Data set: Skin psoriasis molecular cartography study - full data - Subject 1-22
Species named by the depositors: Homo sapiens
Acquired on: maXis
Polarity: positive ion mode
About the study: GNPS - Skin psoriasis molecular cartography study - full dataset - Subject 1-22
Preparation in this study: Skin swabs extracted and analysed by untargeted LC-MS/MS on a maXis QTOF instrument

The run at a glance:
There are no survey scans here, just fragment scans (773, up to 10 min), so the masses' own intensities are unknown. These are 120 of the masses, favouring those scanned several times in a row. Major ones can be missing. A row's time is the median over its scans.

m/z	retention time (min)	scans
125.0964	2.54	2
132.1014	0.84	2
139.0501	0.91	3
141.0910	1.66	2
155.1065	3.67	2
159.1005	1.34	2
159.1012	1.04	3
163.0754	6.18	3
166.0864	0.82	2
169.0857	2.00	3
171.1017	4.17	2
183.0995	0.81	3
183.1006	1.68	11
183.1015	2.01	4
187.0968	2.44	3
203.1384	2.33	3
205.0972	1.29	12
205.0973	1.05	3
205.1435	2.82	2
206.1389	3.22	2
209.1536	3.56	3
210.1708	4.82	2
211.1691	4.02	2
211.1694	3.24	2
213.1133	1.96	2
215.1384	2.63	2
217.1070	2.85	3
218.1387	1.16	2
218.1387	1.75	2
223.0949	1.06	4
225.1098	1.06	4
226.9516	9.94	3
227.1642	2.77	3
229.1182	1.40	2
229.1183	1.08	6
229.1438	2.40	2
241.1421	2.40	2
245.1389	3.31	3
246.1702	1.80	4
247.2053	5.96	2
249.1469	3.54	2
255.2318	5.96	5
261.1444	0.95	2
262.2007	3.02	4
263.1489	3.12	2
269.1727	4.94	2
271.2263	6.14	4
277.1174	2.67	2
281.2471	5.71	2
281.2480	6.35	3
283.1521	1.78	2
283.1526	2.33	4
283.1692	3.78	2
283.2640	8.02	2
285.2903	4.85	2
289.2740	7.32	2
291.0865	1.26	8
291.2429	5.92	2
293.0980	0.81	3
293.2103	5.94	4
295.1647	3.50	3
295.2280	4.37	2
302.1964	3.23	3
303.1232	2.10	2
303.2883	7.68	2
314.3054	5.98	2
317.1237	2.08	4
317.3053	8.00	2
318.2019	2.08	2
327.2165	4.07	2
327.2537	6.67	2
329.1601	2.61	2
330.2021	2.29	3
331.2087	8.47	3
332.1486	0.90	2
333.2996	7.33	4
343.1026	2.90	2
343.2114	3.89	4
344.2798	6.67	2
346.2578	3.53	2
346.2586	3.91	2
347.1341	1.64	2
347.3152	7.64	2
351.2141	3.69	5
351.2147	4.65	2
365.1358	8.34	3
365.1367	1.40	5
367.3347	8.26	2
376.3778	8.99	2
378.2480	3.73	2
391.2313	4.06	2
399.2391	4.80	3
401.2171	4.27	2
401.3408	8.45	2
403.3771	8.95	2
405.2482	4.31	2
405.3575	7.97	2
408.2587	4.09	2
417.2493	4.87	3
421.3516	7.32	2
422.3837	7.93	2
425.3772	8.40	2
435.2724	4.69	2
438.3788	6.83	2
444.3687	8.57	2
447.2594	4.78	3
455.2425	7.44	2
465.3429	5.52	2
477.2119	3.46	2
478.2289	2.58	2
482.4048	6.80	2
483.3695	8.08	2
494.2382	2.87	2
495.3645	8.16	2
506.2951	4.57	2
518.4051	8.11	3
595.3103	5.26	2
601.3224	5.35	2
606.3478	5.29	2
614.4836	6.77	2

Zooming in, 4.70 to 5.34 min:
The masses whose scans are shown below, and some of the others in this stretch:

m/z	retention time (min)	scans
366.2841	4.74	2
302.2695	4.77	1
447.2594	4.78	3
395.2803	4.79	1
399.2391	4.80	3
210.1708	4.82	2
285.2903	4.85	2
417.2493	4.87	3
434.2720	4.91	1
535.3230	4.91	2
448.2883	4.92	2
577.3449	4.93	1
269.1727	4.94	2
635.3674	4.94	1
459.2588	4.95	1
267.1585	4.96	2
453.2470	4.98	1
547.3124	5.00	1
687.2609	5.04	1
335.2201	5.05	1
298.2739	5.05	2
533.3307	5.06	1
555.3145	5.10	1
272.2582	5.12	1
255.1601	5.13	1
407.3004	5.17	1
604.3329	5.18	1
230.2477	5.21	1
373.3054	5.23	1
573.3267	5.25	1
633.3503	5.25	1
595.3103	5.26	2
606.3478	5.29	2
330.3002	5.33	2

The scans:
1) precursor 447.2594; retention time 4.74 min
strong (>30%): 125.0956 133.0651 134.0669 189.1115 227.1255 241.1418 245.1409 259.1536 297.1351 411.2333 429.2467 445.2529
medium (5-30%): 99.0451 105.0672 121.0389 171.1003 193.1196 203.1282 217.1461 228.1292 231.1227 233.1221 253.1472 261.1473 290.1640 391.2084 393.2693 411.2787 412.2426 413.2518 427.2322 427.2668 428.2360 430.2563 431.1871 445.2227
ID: Tentative composition C22H39O9+. This scan alone may not settle the call.

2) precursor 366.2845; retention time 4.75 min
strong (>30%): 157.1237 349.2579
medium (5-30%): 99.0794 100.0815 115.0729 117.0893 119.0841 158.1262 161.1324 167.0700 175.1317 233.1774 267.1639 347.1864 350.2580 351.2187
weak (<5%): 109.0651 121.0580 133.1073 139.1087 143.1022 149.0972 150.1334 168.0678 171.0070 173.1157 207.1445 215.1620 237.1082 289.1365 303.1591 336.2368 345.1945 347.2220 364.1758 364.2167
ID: Tentative composition C18H40NO6+. Another ion of the same compound would help confirm this. Estimated probability 0.55.
Annotated peaks:
  349.2579 C18H37O6+ loss of NH3
  175.1317 C9H19O3+ loss of C9H21NO3
  167.0700 C9H11O3+
  161.1324 C12H17+
  99.0794 C6H11O+

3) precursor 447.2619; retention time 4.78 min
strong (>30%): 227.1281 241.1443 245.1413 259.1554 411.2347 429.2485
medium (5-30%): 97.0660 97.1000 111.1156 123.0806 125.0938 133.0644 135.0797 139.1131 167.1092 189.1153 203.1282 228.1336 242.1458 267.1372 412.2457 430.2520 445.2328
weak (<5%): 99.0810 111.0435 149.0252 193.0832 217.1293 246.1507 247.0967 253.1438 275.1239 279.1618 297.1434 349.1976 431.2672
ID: Tentative composition C22H39O9+.
Annotated peaks:
  429.2485 C22H37O8+ loss of H2O
  411.2347 C22H35O7+ loss of 2 H2O
  259.1554 C13H23O5+ loss of C9H16O4
  253.1438 C14H21O4+ loss of C8H18O5
  241.1443 C13H21O4+
  227.1281 C12H19O4+
  203.1282 C10H19O4+
  135.0797 C9H11O+
  133.0644 C9H9O+
  123.0806 C8H11O+
  111.1156 C8H15+
  111.0435 C6H7O2+
  99.0810 C6H11O+
  97.1000 C7H13+
  97.0660 C6H9O+

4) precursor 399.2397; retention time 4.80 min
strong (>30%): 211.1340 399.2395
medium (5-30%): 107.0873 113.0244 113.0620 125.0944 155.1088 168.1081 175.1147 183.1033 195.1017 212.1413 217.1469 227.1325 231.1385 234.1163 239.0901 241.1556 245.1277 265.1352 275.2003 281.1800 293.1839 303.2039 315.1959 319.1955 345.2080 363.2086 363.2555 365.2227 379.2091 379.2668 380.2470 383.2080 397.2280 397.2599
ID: Tentative composition C21H35O7+. This scan alone may not settle the call.

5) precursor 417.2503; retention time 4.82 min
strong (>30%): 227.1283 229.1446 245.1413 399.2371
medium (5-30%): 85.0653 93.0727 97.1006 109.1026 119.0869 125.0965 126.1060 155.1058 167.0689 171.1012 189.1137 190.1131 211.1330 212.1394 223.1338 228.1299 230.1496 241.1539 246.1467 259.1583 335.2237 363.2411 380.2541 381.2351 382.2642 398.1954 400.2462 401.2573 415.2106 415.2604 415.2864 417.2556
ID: Tentative formulas, best first: C22H33N4O4+, score 0.30. Small ions: 97.1006 C7H13+.

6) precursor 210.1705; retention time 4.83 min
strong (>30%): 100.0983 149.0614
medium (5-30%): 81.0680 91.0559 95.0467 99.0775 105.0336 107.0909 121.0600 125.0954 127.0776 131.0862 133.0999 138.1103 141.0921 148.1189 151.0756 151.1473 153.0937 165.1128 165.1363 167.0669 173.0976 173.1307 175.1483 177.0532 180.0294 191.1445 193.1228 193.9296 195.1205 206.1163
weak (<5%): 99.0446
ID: No confident match or formula.

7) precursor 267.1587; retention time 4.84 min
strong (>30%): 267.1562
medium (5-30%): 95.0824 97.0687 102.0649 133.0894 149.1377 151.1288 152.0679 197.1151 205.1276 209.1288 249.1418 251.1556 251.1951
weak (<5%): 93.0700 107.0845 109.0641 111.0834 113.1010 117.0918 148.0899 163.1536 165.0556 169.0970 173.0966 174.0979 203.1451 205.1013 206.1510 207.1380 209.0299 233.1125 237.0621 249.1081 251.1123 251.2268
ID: Neutral losses: C2H4O2 to 207.1380. Small ions: 117.0918 C6H13O2+, 93.0700 C7H9+.

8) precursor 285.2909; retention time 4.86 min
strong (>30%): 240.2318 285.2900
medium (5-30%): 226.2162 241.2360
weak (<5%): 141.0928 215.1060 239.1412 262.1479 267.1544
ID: Tentative composition C17H37N2O+. Estimated probability 0.58.
Annotated peaks:
  285.2900 C17H37N2O+ (precursor)
  240.2318 C15H30NO+ loss of C2H7N
  226.2162 C14H28NO+ loss of C3H9N
Ranked candidates for C17H36N2O [M+H]+:
  N-[2-(dimethylamino)ethyl]tridecanamide, CCCCCCCCCCCCC(=O)NCCN(C)C, p=0.11
  N-[3-(Dimethylamino)propyl]dodecanamide, CCCCCCCCCCCC(=O)NCCCN(C)C, p=0.09
  something else, p=0.80

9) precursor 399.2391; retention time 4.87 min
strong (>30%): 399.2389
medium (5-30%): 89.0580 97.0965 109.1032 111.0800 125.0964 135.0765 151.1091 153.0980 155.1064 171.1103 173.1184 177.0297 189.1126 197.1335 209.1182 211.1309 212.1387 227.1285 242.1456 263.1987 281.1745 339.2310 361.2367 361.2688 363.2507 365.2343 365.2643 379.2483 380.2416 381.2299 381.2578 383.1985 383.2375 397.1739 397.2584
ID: Tentative composition C21H35O7+. This scan alone may not settle the call.

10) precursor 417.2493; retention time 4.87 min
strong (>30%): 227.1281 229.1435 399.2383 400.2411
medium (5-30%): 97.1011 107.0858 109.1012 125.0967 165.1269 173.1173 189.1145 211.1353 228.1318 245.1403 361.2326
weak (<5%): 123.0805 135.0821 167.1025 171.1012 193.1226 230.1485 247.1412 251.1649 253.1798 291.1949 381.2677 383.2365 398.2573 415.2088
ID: Tentative composition C21H37O8+. Another ion of the same compound would help confirm this. Estimated probability 0.75.
Annotated peaks:
  399.2383 C21H35O7+ loss of H2O
  229.1435 C12H21O4+ loss of C9H16O4
  227.1281 C12H19O4+ loss of C9H18O4
  193.1226 C12H17O2+
  173.1173 C9H17O3+
  165.1269 C11H17O+
  125.0967 C8H13O+
  123.0805 C8H11O+
  109.1012 C8H13+
  107.0858 C8H11+
  97.1011 C7H13+

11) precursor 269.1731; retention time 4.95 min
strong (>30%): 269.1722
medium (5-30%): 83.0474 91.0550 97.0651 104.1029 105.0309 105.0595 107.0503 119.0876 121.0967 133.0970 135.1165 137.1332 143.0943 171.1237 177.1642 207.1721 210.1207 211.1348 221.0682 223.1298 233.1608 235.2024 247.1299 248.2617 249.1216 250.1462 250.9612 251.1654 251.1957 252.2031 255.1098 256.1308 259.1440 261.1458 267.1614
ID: Small ions: 135.1165 C10H15+, 121.0967 C4H13N2O2+.

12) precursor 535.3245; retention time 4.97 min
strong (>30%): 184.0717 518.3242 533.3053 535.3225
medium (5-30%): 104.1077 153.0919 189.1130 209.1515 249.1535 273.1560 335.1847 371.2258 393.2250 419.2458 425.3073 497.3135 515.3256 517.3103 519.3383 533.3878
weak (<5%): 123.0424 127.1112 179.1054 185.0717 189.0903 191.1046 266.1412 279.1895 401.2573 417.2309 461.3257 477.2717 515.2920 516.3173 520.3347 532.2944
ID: Small ions: 104.1077 C5H14NO+.

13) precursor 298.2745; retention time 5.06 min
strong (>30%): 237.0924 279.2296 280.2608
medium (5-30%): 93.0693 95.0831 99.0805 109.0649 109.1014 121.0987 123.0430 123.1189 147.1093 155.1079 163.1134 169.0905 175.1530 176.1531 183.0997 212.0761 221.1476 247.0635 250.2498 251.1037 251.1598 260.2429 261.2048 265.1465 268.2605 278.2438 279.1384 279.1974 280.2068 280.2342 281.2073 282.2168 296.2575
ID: Small ions: 155.1079 C9H15O2+, 109.1014 C8H13+.

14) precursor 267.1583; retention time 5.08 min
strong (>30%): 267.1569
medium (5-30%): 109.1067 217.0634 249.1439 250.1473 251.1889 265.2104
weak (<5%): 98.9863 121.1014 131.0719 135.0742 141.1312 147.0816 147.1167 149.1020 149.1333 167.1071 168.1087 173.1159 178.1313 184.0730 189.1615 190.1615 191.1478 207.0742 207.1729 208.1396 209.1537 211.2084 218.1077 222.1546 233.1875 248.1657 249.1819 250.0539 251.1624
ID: Neutral losses: C6H10O4 to 121.1014. Small ions: 149.1333 C11H17+, 147.1167 C11H15+, 121.1014 C9H13+.

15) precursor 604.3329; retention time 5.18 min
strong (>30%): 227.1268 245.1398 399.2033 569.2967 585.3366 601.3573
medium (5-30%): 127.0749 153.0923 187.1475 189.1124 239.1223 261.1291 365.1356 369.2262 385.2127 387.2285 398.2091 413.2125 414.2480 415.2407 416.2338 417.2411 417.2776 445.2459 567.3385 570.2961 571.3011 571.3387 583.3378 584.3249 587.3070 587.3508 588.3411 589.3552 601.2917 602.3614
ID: Neutral losses: NH3 to 587.3070, HF to 584.3249, H2O + NH3 to 569.2967.

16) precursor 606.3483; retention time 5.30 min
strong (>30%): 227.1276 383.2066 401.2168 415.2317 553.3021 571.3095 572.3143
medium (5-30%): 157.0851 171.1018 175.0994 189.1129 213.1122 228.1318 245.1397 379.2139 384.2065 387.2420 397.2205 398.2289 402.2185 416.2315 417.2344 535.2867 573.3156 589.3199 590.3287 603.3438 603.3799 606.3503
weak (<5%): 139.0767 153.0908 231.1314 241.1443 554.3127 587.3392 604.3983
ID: Tentative composition C29H52NO12+.
Annotated peaks:
  606.3503 C29H52NO12+ (precursor)
  589.3199 C29H49O12+ loss of NH3
  571.3095 C29H47O11+ loss of H2O + NH3
  553.3021 C29H45O10+ loss of 2 H2O + NH3
  535.2867 C29H43O9+
  415.2317 C21H35O8+ loss of C8H17NO4
  401.2168 C20H33O8+
  397.2205 C21H33O7+
  383.2066 C20H31O7+
  245.1397 C12H21O5+
  227.1276 C12H19O4+
  213.1122 C11H17O4+
  189.1129 C9H17O4+
  171.1018 C9H15O3+
  157.0851 C8H13O3+

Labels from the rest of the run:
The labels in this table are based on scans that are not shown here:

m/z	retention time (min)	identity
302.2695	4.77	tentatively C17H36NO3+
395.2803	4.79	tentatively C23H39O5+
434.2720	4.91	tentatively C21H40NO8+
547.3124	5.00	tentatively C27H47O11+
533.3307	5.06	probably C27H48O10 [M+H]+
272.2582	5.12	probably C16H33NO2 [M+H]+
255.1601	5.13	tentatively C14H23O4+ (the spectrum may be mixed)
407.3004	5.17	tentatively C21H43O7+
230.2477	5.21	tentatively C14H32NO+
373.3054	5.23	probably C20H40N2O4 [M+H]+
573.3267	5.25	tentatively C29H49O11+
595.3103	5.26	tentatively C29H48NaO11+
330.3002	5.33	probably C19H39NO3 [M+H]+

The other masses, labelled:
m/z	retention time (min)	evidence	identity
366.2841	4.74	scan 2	tentatively C18H40NO6+
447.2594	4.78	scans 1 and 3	tentatively C22H39O9+
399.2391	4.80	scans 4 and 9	tentatively C21H35O7+
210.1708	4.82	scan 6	unknown
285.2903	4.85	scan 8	tentatively C17H37N2O+
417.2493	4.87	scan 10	tentatively C21H37O8+
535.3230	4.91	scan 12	unknown
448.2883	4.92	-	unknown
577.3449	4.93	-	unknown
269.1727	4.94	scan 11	unknown
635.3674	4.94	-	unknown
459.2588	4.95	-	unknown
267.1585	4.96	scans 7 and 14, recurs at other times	unknown (perhaps background, or a peak's tail)
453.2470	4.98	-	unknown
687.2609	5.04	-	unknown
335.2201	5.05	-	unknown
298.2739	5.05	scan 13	unknown
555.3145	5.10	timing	probably [M+Na]+ of the molecule that gives 533.3307 (C27H48O10)
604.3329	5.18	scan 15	unknown
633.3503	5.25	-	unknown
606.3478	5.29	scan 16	tentatively C29H52NO12+

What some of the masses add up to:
- At 5.06 min, 2 masses probably come from one molecule, C27H48O10: 533.3307 [M+H]+ and 555.3145 [M+Na]+.